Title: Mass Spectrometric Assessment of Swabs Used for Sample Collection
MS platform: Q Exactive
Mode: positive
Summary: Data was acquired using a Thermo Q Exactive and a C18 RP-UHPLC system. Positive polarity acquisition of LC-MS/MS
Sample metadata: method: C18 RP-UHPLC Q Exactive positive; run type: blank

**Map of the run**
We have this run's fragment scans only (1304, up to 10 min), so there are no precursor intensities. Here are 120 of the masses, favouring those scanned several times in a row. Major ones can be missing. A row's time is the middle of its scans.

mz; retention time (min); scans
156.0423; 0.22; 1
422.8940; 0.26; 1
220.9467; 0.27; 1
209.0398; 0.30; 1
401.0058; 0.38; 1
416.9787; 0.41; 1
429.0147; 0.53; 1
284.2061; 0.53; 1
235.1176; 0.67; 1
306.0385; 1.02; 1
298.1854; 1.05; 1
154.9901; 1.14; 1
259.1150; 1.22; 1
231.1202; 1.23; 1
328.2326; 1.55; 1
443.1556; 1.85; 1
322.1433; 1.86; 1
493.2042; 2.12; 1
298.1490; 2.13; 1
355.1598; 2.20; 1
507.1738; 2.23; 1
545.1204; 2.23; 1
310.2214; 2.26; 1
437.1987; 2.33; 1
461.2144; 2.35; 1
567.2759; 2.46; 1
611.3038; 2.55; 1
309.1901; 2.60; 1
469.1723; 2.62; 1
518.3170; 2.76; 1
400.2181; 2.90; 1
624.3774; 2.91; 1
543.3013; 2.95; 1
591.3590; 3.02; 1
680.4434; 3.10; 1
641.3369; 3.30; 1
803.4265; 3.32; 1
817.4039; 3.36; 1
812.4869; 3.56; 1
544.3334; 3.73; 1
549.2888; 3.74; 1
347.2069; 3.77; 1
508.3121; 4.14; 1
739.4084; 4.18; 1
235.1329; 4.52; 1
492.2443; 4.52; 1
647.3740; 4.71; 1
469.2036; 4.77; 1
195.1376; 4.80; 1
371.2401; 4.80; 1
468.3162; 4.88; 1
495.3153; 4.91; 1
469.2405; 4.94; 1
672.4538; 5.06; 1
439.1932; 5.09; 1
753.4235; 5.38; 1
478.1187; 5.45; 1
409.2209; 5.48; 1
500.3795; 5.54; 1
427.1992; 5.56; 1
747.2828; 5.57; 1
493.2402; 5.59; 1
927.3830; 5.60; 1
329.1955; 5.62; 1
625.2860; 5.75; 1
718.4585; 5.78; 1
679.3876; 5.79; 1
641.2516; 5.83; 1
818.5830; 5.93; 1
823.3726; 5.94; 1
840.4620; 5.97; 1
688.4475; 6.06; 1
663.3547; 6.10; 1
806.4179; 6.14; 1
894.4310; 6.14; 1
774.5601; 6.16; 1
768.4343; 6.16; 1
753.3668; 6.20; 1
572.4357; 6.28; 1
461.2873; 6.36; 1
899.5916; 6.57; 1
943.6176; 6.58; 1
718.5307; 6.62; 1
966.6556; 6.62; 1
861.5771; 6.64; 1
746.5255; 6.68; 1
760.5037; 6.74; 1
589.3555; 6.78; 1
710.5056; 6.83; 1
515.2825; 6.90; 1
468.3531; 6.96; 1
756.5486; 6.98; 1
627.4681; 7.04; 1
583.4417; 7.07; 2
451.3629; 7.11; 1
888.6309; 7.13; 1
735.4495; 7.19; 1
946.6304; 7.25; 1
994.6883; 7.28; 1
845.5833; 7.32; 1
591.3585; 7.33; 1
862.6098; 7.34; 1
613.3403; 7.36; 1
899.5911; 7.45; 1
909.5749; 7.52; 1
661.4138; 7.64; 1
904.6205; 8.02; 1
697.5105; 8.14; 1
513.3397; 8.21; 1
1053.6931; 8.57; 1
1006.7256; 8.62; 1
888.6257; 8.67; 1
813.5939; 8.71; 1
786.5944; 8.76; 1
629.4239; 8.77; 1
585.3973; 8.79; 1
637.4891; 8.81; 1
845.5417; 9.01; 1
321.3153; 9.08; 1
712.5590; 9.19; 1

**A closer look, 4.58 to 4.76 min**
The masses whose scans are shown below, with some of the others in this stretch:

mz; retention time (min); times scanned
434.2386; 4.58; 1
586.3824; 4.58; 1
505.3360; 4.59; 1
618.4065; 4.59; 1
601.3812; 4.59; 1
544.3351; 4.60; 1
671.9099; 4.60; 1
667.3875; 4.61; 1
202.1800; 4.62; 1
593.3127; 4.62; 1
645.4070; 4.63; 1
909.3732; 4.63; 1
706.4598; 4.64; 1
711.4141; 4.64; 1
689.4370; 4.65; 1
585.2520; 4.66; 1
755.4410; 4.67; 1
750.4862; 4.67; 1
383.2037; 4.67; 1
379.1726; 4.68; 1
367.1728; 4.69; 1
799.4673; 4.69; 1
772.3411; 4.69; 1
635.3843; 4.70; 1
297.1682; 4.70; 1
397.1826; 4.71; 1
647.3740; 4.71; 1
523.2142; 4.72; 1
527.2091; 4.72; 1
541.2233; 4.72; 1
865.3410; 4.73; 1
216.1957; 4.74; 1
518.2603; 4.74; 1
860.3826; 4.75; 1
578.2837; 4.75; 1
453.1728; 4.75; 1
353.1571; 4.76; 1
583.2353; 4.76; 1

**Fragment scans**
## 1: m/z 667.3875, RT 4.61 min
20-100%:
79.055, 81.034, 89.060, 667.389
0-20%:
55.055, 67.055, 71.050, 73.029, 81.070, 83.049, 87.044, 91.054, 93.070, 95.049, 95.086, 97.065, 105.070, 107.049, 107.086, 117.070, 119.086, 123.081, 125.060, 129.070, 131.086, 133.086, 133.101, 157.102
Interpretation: Tentatively CCCCCC(=O)OCCOCCOCCOCCOCCOCCOCCOCCOCCOCCOCCOCCO (C30H60O14, [M+Na]+). This ion alone may not settle the call.
Peak formulas, by exact mass: m/z 667.389 C30H60NaO14+ (precursor); m/z 157.102 C12H13+; m/z 131.086 C10H11+; m/z 129.070 C10H9+; m/z 125.060 C7H9O2+; m/z 123.081 C8H11O+; m/z 119.086 C9H11+; m/z 117.070 C9H9+; m/z 107.086 C8H11+; m/z 107.049 C7H7O+; m/z 105.070 C8H9+; m/z 97.065 C6H9O+; m/z 95.086 C7H11+; m/z 95.049 C6H7O+; m/z 93.070 C7H9+; m/z 91.054 C7H7+; m/z 89.060 C4H9O2+; m/z 87.044 C4H7O2+; m/z 83.049 C5H7O+; m/z 81.070 C6H9+; m/z 81.034 C5H5O+; m/z 79.055 C6H7+; m/z 73.029 C3H5O2+; m/z 71.050 C4H7O+; m/z 67.055 C5H7+; m/z 55.055 C4H7+

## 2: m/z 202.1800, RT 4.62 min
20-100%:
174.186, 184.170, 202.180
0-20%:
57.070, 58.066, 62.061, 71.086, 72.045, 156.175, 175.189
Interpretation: Ion C11H24NO2+, likely [M+H]+ of C11H23NO2; structure open. Class: Carboxylic acids and derivatives.
Peak formulas, by exact mass: m/z 202.180 C11H24NO2+ (precursor); m/z 184.170 C11H22NO+ (loss of H2O); m/z 174.186 C10H24NO+ (loss of CO); m/z 156.175 C10H22N+ (loss of CH2O2); m/z 72.045 C3H6NO+ (loss of C8H18O); m/z 71.086 C5H11+ (loss of C6H13NO2); m/z 62.061 C2H8NO+ (loss of C9H16O); m/z 57.070 C4H9+ (loss of C7H15NO2)
Ranked candidates for C11H23NO2 [M+H]+: CCCCCCCCN(C=O)CCO (in silico), p=0.19; none of these, p=0.81

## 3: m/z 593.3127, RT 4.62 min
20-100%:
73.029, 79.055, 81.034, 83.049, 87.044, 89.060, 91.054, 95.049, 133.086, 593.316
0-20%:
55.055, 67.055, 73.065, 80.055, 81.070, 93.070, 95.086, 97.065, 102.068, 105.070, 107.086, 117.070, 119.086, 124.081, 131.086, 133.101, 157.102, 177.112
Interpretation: Ion formula probably C26H50NaO13+. This ion alone may not settle the call.
Peak formulas, by exact mass: m/z 593.316 C26H50NaO13+ (precursor); m/z 157.102 C12H13+; m/z 131.086 C10H11+; m/z 119.086 C9H11+; m/z 117.070 C9H9+; m/z 107.086 C8H11+; m/z 105.070 C8H9+; m/z 97.065 C6H9O+; m/z 95.086 C7H11+; m/z 95.049 C6H7O+; m/z 93.070 C7H9+; m/z 91.054 C7H7+; m/z 89.060 C4H9O2+; m/z 87.044 C4H7O2+; m/z 83.049 C5H7O+; m/z 81.070 C6H9+; m/z 81.034 C5H5O+; m/z 79.055 C6H7+; m/z 73.065 C4H9O+; m/z 73.029 C3H5O2+; m/z 67.055 C5H7+; m/z 55.055 C4H7+

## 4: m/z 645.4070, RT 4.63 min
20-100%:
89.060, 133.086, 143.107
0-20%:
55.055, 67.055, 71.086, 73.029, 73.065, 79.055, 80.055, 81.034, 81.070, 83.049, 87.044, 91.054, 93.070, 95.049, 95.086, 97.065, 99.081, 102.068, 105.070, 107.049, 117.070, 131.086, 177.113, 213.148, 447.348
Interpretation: Elutes with scan 1, and the two masses fit one molecule, C30H60O14, as [M+Na]+ there and [M+H]+ here. The ion is then C30H61O14+.
Peak formulas, by exact mass: m/z 143.107 C8H15O2+; m/z 131.086 C10H11+; m/z 105.070 C8H9+; m/z 97.065 C6H9O+; m/z 95.086 C7H11+; m/z 95.049 C6H7O+; m/z 93.070 C7H9+; m/z 91.054 C7H7+; m/z 89.060 C4H9O2+; m/z 87.044 C4H7O2+; m/z 83.049 C5H7O+; m/z 81.070 C6H9+; m/z 81.034 C5H5O+; m/z 79.055 C6H7+; m/z 73.029 C3H5O2+; m/z 71.086 C5H11+; m/z 67.055 C5H7+; m/z 55.055 C4H7+
Ranked candidates for C30H60O14 [M+H]+: CCCCCC(=O)OCCOCCOCCOCCOCCOCCOCCOCCOCCOCCOCCOCCO, p=0.43; none of these, p=0.57

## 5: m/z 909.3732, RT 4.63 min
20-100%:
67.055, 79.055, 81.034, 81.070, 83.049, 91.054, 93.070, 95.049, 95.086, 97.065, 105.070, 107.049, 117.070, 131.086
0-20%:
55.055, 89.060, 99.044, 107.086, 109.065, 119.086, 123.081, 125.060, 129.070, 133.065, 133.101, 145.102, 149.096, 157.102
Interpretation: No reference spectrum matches. No confident formula. Fragments with one fitting formula: 157.102 C12H13+, 149.096 C10H13O+, 145.102 C11H13+, 131.086 C10H11+, 129.070 C10H9+, 125.060 C7H9O2+, 123.081 C8H11O+, 119.086 C9H11+, 117.070 C9H9+, 109.065 C7H9O+, 107.086 C8H11+, 107.049 C7H7O+, 105.070 C8H9+, 99.044 C5H7O2+, 97.065 C6H9O+, 95.086 C7H11+, 95.049 C6H7O+, 93.070 C7H9+, 91.054 C7H7+, 89.060 C4H9O2+, 83.049 C5H7O+, 81.070 C6H9+, 81.034 C5H5O+, 79.055 C6H7+, 67.055 C5H7+, 55.055 C4H7+.

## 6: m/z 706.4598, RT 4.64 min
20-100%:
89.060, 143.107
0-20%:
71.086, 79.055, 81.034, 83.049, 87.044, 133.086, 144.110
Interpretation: Ion C32H68NO15+, likely [M+NH4]+ of C32H64O15; structure open.
Peak formulas, by exact mass: m/z 143.107 C8H15O2+; m/z 89.060 C4H9O2+; m/z 83.049 C5H7O+; m/z 81.034 C5H5O+; m/z 79.055 C6H7+
Ranked candidates for C32H64O15 [M+NH4]+: CCCCCC(=O)OCCOCCOCCOCCOCCOCCOCCOCCOCCOCCOCCOCCOCCO (in silico), p=0.18; none of these, p=0.82

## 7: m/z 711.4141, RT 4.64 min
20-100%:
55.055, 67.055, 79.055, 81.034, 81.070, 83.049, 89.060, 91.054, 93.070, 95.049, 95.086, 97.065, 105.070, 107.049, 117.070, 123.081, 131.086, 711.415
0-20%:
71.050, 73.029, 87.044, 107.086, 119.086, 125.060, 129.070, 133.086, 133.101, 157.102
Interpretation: Appears at about the same time as scan 6, and together they fit one molecule, C32H64O15, as [M+NH4]+ there and [M+Na]+ here. That would make the ion C32H64NaO15+.
Peak formulas, by exact mass: m/z 711.415 C32H64NaO15+ (precursor); m/z 157.102 C12H13+; m/z 131.086 C10H11+; m/z 129.070 C10H9+; m/z 125.060 C7H9O2+; m/z 123.081 C8H11O+; m/z 119.086 C9H11+; m/z 117.070 C9H9+; m/z 107.086 C8H11+; m/z 107.049 C7H7O+; m/z 105.070 C8H9+; m/z 97.065 C6H9O+; m/z 95.086 C7H11+; m/z 95.049 C6H7O+; m/z 93.070 C7H9+; m/z 91.054 C7H7+; m/z 89.060 C4H9O2+; m/z 87.044 C4H7O2+; m/z 83.049 C5H7O+; m/z 81.070 C6H9+; m/z 81.034 C5H5O+; m/z 79.055 C6H7+; m/z 73.029 C3H5O2+; m/z 71.050 C4H7O+; m/z 67.055 C5H7+; m/z 55.055 C4H7+

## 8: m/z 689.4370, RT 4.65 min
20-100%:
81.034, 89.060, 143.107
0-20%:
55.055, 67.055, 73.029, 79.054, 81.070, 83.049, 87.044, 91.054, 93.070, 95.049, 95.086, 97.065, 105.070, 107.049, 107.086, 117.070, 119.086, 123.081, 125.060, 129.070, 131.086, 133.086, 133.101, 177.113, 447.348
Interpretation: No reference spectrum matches. Tentative formulas, best first: C38H61N2O9+ 0.32. Fragments with one fitting formula: 143.107 C8H15O2+, 131.086 C10H11+, 129.070 C10H9+, 123.081 C8H11O+, 119.086 C9H11+, 117.070 C9H9+, 107.086 C8H11+, 107.049 C7H7O+, 105.070 C8H9+, 97.065 C6H9O+, 95.086 C7H11+, 95.049 C6H7O+, 93.070 C7H9+, 91.054 C7H7+, 89.060 C4H9O2+, 87.044 C4H7O2+, 83.049 C5H7O+, 81.070 C6H9+, 81.034 C5H5O+, 79.054 C6H7+, 73.029 C3H5O2+, 67.055 C5H7+, 55.055 C4H7+.

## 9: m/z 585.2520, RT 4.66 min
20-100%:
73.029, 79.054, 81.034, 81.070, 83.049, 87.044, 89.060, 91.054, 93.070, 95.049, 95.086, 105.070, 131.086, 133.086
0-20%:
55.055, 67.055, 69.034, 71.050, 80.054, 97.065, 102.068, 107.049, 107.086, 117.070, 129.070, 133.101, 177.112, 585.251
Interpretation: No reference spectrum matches. Tentative formulas, best first: C28H41O13+ 0.27. Fragments with one fitting formula: 131.086 C10H11+, 129.070 C10H9+, 117.070 C9H9+, 107.086 C8H11+, 107.049 C7H7O+, 105.070 C8H9+, 97.065 C6H9O+, 95.086 C7H11+, 95.049 C6H7O+, 93.070 C7H9+, 91.054 C7H7+, 89.060 C4H9O2+, 87.044 C4H7O2+, 83.049 C5H7O+, 81.070 C6H9+, 81.034 C5H5O+, 79.054 C6H7+, 73.029 C3H5O2+, 71.050 C4H7O+, 69.034 C4H5O+, 67.055 C5H7+, 55.055 C4H7+.

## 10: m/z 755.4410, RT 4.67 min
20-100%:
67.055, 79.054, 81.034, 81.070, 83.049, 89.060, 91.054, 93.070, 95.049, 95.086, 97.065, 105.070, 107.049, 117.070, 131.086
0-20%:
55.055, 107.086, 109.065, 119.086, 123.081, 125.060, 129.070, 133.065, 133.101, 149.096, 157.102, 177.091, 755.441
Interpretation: Ion C34H68NaO16+, likely [M+Na]+ of C34H68O16; structure open. This ion alone may not settle the call.
Peak formulas, by exact mass: m/z 755.441 C34H68NaO16+ (precursor); m/z 177.091 C11H13O2+; m/z 157.102 C12H13+; m/z 149.096 C10H13O+; m/z 133.065 C9H9O+; m/z 131.086 C10H11+; m/z 129.070 C10H9+; m/z 125.060 C7H9O2+; m/z 123.081 C8H11O+; m/z 119.086 C9H11+; m/z 117.070 C9H9+; m/z 109.065 C7H9O+; m/z 107.086 C8H11+; m/z 107.049 C7H7O+; m/z 105.070 C8H9+; m/z 97.065 C6H9O+; m/z 95.086 C7H11+; m/z 95.049 C6H7O+; m/z 93.070 C7H9+; m/z 91.054 C7H7+; m/z 89.060 C4H9O2+; m/z 83.049 C5H7O+; m/z 81.070 C6H9+; m/z 81.034 C5H5O+; m/z 79.054 C6H7+; m/z 67.055 C5H7+; m/z 55.055 C4H7+

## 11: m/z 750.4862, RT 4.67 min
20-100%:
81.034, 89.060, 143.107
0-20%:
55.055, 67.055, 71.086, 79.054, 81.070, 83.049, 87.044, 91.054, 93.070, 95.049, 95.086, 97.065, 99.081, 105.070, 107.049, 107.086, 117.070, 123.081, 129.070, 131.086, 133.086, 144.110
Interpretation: Comes out with scan 10, and together they fit one molecule, C34H68O16, as [M+Na]+ there and [M+NH4]+ here. Without that clue: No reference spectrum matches. Tentative formulas, best first: C34H72NO16+ 0.08. Fragments with one fitting formula: 143.107 C8H15O2+, 131.086 C10H11+, 105.070 C8H9+, 95.049 C6H7O+, 93.070 C7H9+, 91.054 C7H7+, 89.060 C4H9O2+, 87.044 C4H7O2+, 83.049 C5H7O+, 81.070 C6H9+, 81.034 C5H5O+, 79.054 C6H7+.

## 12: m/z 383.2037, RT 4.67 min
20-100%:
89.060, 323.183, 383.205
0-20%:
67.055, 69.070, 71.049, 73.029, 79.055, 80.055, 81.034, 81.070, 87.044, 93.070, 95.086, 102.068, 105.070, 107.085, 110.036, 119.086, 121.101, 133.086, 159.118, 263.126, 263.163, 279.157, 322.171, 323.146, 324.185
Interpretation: Ion formula probably C18H32NaO7+.
Peak formulas, by exact mass: m/z 383.205 C18H32NaO7+ (precursor); m/z 323.183 C16H28NaO5+ (loss of C2H4O2); m/z 323.146 C15H24NaO6+ (loss of C3H8O); m/z 279.157 C14H24NaO4+ (loss of C4H8O3); m/z 263.163 C14H24NaO3+ (loss of C4H8O4); m/z 263.126 C13H20NaO4+ (loss of C5H12O3); m/z 159.118 C12H15+; m/z 121.101 C9H13+; m/z 119.086 C9H11+; m/z 107.085 C8H11+; m/z 105.070 C8H9+; m/z 95.086 C7H11+; m/z 93.070 C7H9+; m/z 89.060 C4H9O2+; m/z 87.044 C4H7O2+; m/z 81.070 C6H9+; m/z 81.034 C5H5O+; m/z 79.055 C6H7+; m/z 73.029 C3H5O2+; m/z 71.049 C4H7O+; m/z 67.055 C5H7+

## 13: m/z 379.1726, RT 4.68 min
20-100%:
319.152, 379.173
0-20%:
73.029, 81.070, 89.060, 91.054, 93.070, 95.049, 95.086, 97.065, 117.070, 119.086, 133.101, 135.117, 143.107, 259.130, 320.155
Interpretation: Ion C18H28NaO7+, likely [M+Na]+ of C18H28O7; structure open.
Peak formulas, by exact mass: m/z 379.173 C18H28NaO7+ (precursor); m/z 319.152 C16H24NaO5+ (loss of C2H4O2); m/z 259.130 C14H20NaO3+ (loss of C4H8O4); m/z 143.107 C8H15O2+; m/z 135.117 C10H15+; m/z 119.086 C9H11+; m/z 97.065 C6H9O+; m/z 93.070 C7H9+; m/z 91.054 C7H7+; m/z 89.060 C4H9O2+; m/z 81.070 C6H9+; m/z 73.029 C3H5O2+

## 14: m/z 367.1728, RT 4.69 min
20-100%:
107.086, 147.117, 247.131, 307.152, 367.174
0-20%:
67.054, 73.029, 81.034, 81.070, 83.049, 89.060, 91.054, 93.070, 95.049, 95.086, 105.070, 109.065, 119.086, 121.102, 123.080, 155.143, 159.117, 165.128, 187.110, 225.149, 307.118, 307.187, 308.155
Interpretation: Ion C17H28NaO7+, likely [M+Na]+ of C17H28O7; structure open. Class: Carboxylic acids and derivatives.
Peak formulas, by exact mass: m/z 367.174 C17H28NaO7+ (precursor); m/z 307.152 C15H24NaO5+ (loss of C2H4O2); m/z 247.131 C13H20NaO3+ (loss of C4H8O4); m/z 225.149 C13H21O3+ (loss of C4H7NaO4); m/z 165.128 C11H17O+; m/z 155.143 C10H19O+; m/z 147.117 C11H15+; m/z 121.102 C9H13+; m/z 119.086 C9H11+; m/z 109.065 C7H9O+; m/z 107.086 C8H11+; m/z 105.070 C8H9+; m/z 95.086 C7H11+; m/z 93.070 C7H9+; m/z 91.054 C7H7+; m/z 89.060 C4H9O2+; m/z 83.049 C5H7O+; m/z 81.070 C6H9+; m/z 73.029 C3H5O2+; m/z 67.054 C5H7+

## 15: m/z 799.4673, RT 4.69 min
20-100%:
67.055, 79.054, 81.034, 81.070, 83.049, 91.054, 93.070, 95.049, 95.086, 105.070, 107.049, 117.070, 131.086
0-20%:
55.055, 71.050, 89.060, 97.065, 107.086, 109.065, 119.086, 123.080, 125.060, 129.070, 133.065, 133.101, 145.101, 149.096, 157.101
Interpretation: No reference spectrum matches. No confident formula. Fragments with one fitting formula: 157.101 C12H13+, 149.096 C10H13O+, 145.101 C11H13+, 131.086 C10H11+, 129.070 C10H9+, 125.060 C7H9O2+, 123.080 C8H11O+, 119.086 C9H11+, 117.070 C9H9+, 109.065 C7H9O+, 107.086 C8H11+, 107.049 C7H7O+, 105.070 C8H9+, 97.065 C6H9O+, 95.086 C7H11+, 95.049 C6H7O+, 93.070 C7H9+, 91.054 C7H7+, 89.060 C4H9O2+, 83.049 C5H7O+, 81.070 C6H9+, 81.034 C5H5O+, 79.054 C6H7+, 71.050 C4H7O+, 67.055 C5H7+, 55.055 C4H7+.

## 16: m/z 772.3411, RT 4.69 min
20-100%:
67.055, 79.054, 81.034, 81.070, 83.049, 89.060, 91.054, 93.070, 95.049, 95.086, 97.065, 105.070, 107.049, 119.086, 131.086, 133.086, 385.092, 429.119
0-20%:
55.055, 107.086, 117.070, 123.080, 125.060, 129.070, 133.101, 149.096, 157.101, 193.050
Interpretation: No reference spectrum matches. No confident formula. Fragments with one fitting formula: 157.101 C12H13+, 149.096 C10H13O+, 131.086 C10H11+, 129.070 C10H9+, 125.060 C7H9O2+, 123.080 C8H11O+, 119.086 C9H11+, 117.070 C9H9+, 107.086 C8H11+, 107.049 C7H7O+, 105.070 C8H9+, 97.065 C6H9O+, 95.086 C7H11+, 95.049 C6H7O+, 93.070 C7H9+, 91.054 C7H7+, 89.060 C4H9O2+, 83.049 C5H7O+, 81.070 C6H9+, 81.034 C5H5O+, 79.054 C6H7+, 67.055 C5H7+, 55.055 C4H7+.

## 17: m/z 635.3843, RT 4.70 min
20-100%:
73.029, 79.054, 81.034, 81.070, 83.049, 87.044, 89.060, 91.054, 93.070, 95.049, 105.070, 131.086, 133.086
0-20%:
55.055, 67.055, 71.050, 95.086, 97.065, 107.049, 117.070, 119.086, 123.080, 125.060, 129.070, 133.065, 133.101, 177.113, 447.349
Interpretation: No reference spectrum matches. Tentative formulas, best first: C28H59O15+ 0.27. Fragments with one fitting formula: 131.086 C10H11+, 129.070 C10H9+, 125.060 C7H9O2+, 123.080 C8H11O+, 119.086 C9H11+, 117.070 C9H9+, 107.049 C7H7O+, 105.070 C8H9+, 97.065 C6H9O+, 95.086 C7H11+, 95.049 C6H7O+, 93.070 C7H9+, 91.054 C7H7+, 89.060 C4H9O2+, 87.044 C4H7O2+, 83.049 C5H7O+, 81.070 C6H9+, 81.034 C5H5O+, 79.054 C6H7+, 73.029 C3H5O2+, 71.050 C4H7O+, 67.055 C5H7+, 55.055 C4H7+.

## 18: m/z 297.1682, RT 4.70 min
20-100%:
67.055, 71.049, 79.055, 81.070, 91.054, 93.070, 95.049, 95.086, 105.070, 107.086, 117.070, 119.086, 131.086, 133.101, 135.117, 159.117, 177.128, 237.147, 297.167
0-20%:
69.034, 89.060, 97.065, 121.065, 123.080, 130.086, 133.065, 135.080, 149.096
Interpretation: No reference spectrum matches. No confident formula. Mass differences fit C2H4O2 to 237.147. Fragments with one fitting formula: 159.117 C12H15+, 149.096 C10H13O+, 135.117 C10H15+, 135.080 C9H11O+, 131.086 C10H11+, 130.086 C6H12NO2+, 123.080 C8H11O+, 121.065 C8H9O+, 119.086 C9H11+, 117.070 C9H9+, 107.086 C8H11+, 105.070 C8H9+, 97.065 C6H9O+, 95.086 C7H11+, 95.049 C6H7O+, 93.070 C7H9+, 91.054 C7H7+, 89.060 C4H9O2+, 81.070 C6H9+, 79.055 C6H7+, 71.049 C4H7O+, 69.034 C4H5O+, 67.055 C5H7+.

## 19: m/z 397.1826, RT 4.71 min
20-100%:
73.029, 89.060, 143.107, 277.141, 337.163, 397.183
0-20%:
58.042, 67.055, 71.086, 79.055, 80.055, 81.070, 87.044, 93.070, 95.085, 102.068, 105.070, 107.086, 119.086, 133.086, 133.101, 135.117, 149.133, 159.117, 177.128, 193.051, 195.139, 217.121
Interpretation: Ion C18H30NaO8+, likely [M+Na]+ of C18H30O8; structure open.
Peak formulas, by exact mass: m/z 397.183 C18H30NaO8+ (precursor); m/z 337.163 C16H26NaO6+ (loss of C2H4O2); m/z 277.141 C14H22NaO4+ (loss of C4H8O4); m/z 217.121 C12H18NaO2+ (loss of C6H12O6); m/z 195.139 C12H19O2+; m/z 193.051 C10H9O4+; m/z 177.128 C12H17O+; m/z 159.117 C12H15+; m/z 149.133 C11H17+; m/z 143.107 C8H15O2+; m/z 135.117 C10H15+; m/z 119.086 C9H11+; m/z 107.086 C8H11+; m/z 105.070 C8H9+; m/z 95.085 C7H11+; m/z 93.070 C7H9+; m/z 89.060 C4H9O2+; m/z 87.044 C4H7O2+; m/z 81.070 C6H9+; m/z 79.055 C6H7+; m/z 73.029 C3H5O2+; m/z 71.086 C5H11+; m/z 67.055 C5H7+

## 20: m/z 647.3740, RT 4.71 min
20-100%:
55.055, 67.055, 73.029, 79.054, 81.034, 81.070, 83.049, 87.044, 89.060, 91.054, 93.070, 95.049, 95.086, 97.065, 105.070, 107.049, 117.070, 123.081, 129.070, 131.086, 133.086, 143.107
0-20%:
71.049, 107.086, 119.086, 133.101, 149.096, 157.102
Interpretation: Ion formula probably C31H55N2O12+.
Peak formulas, by exact mass: m/z 157.102 C12H13+; m/z 149.096 C10H13O+; m/z 143.107 C8H15O2+; m/z 131.086 C10H11+; m/z 129.070 C10H9+; m/z 123.081 C8H11O+; m/z 119.086 C9H11+; m/z 117.070 C9H9+; m/z 107.086 C8H11+; m/z 107.049 C7H7O+; m/z 105.070 C8H9+; m/z 97.065 C6H9O+; m/z 95.086 C7H11+; m/z 95.049 C6H7O+; m/z 93.070 C7H9+; m/z 91.054 C7H7+; m/z 89.060 C4H9O2+; m/z 87.044 C4H7O2+; m/z 83.049 C5H7O+; m/z 81.070 C6H9+; m/z 81.034 C5H5O+; m/z 79.054 C6H7+; m/z 73.029 C3H5O2+; m/z 71.049 C4H7O+; m/z 67.055 C5H7+; m/z 55.055 C4H7+

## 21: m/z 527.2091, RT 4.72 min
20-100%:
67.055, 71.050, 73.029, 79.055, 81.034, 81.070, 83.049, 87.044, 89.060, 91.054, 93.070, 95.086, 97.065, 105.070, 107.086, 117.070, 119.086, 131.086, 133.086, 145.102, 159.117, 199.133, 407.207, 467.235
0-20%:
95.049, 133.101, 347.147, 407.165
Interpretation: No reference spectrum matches. Tentative formulas, best first: C20H35N2O14+ 0.47; C23H36NaO12+ 0.13; C29H35O7S+ 0.08. Mass differences fit C6H12O6 to 347.147. Fragments with one fitting formula: 159.117 C12H15+, 145.102 C11H13+, 131.086 C10H11+, 119.086 C9H11+, 117.070 C9H9+, 107.086 C8H11+, 105.070 C8H9+, 97.065 C6H9O+, 95.086 C7H11+, 95.049 C6H7O+, 93.070 C7H9+, 91.054 C7H7+, 89.060 C4H9O2+, 87.044 C4H7O2+, 83.049 C5H7O+, 81.070 C6H9+, 81.034 C5H5O+, 79.055 C6H7+, 73.029 C3H5O2+, 71.050 C4H7O+, 67.055 C5H7+.

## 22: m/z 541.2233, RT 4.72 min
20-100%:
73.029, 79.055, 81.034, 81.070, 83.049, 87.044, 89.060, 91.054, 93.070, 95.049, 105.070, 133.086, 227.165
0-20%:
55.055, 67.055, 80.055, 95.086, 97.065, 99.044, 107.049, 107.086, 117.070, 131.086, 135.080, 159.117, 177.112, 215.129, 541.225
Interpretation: Ion formula probably C24H38NaO12+. This ion alone may not settle the call.
Peak formulas, by exact mass: m/z 541.225 C24H38NaO12+ (precursor); m/z 227.165 C13H23O3+; m/z 215.129 C11H19O4+; m/z 159.117 C12H15+; m/z 135.080 C9H11O+; m/z 131.086 C10H11+; m/z 117.070 C9H9+; m/z 107.086 C8H11+; m/z 107.049 C7H7O+; m/z 105.070 C8H9+; m/z 99.044 C5H7O2+; m/z 97.065 C6H9O+; m/z 95.086 C7H11+; m/z 95.049 C6H7O+; m/z 93.070 C7H9+; m/z 91.054 C7H7+; m/z 89.060 C4H9O2+; m/z 87.044 C4H7O2+; m/z 83.049 C5H7O+; m/z 81.070 C6H9+; m/z 81.034 C5H5O+; m/z 79.055 C6H7+; m/z 73.029 C3H5O2+; m/z 67.055 C5H7+; m/z 55.055 C4H7+

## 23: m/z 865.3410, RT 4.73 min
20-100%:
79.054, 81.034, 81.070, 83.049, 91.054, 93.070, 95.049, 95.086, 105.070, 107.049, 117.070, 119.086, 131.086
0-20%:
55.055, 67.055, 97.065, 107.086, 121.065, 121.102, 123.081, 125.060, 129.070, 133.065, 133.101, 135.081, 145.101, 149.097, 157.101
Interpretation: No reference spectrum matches. No confident formula. Fragments with one fitting formula: 157.101 C12H13+, 149.097 C10H13O+, 145.101 C11H13+, 135.081 C9H11O+, 131.086 C10H11+, 129.070 C10H9+, 125.060 C7H9O2+, 123.081 C8H11O+, 121.102 C9H13+, 121.065 C8H9O+, 119.086 C9H11+, 117.070 C9H9+, 107.086 C8H11+, 107.049 C7H7O+, 105.070 C8H9+, 97.065 C6H9O+, 95.086 C7H11+, 95.049 C6H7O+, 93.070 C7H9+, 91.054 C7H7+, 83.049 C5H7O+, 81.070 C6H9+, 81.034 C5H5O+, 79.054 C6H7+, 67.055 C5H7+, 55.055 C4H7+.

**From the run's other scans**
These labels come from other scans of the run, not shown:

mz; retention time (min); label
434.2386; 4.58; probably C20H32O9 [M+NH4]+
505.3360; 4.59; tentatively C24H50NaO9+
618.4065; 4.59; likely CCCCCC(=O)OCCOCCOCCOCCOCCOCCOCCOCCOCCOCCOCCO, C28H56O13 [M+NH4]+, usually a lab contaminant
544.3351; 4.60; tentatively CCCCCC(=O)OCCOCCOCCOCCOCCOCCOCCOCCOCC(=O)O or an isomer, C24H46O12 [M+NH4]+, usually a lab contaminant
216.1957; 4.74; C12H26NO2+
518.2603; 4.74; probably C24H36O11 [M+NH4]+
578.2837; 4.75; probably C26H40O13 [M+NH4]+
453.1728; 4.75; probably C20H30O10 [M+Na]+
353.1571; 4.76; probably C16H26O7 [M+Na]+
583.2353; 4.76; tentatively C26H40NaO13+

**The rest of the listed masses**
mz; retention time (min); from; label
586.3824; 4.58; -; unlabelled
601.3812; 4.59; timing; probably [M+H]+ of the molecule that gives 618.4065 (likely CCCCCC(=O)OCCOCCOCCOCCOCCOCCOCCOCCOCCOCCOCCO), usually a lab contaminant
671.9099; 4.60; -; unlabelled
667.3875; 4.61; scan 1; tentatively CCCCCC(=O)OCCOCCOCCOCCOCCOCCOCCOCCOCCOCCOCCOCCO, C30H60O14 [M+Na]+, usually a lab contaminant
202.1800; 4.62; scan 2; probably C11H23NO2 [M+H]+
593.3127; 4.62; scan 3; tentatively C26H50NaO13+
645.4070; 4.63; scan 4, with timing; probably [M+H]+ of the molecule that gives 667.3875 (C30H60O14), usually a lab contaminant
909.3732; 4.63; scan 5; unlabelled
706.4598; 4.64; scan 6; probably C32H64O15 [M+NH4]+
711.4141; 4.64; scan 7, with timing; probably [M+Na]+ of the molecule that gives 706.4598 (C32H64O15)
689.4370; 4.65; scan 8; unlabelled
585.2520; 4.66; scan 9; unlabelled
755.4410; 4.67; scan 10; probably C34H68O16 [M+Na]+
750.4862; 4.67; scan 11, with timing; probably [M+NH4]+ of the molecule that gives 755.4410 (C34H68O16)
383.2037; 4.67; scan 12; tentatively C18H32NaO7+
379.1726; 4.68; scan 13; probably C18H28O7 [M+Na]+
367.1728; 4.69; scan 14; probably C17H28O7 [M+Na]+
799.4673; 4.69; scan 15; unlabelled
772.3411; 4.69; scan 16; unlabelled
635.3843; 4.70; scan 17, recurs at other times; unlabelled (perhaps background, or a peak's tail)
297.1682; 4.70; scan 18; unlabelled
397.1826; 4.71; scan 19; probably C18H30O8 [M+Na]+
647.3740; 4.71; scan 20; tentatively C31H55N2O12+
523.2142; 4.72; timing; probably [M+Na]+ of the molecule that gives 518.2603 (C24H36O11)
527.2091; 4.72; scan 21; unlabelled
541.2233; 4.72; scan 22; tentatively C24H38NaO12+
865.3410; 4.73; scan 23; unlabelled
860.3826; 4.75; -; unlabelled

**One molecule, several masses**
- At 4.59 min, 2 masses probably come from one molecule, likely CCCCCC(=O)OCCOCCOCCOCCOCCOCCOCCOCCOCCOCCOCCO (C28H56O13), usually a lab contaminant: 618.4065 [M+NH4]+ and 601.3812 [M+H]+.
- At 4.61 min, 2 masses probably come from one molecule, tentatively CCCCCC(=O)OCCOCCOCCOCCOCCOCCOCCOCCOCCOCCOCCOCCO (C30H60O14), usually a lab contaminant: 667.3875 [M+Na]+ and 645.4070 [M+H]+.
- At 4.64 min, 2 masses probably come from one molecule, C32H64O15: 706.4598 [M+NH4]+ and 711.4141 [M+Na]+.
- At 4.67 min, 2 masses probably come from one molecule, C34H68O16: 755.4410 [M+Na]+ and 750.4862 [M+NH4]+.
- At 4.74 min, 2 masses probably come from one molecule, C24H36O11: 518.2603 [M+NH4]+ and 523.2142 [M+Na]+.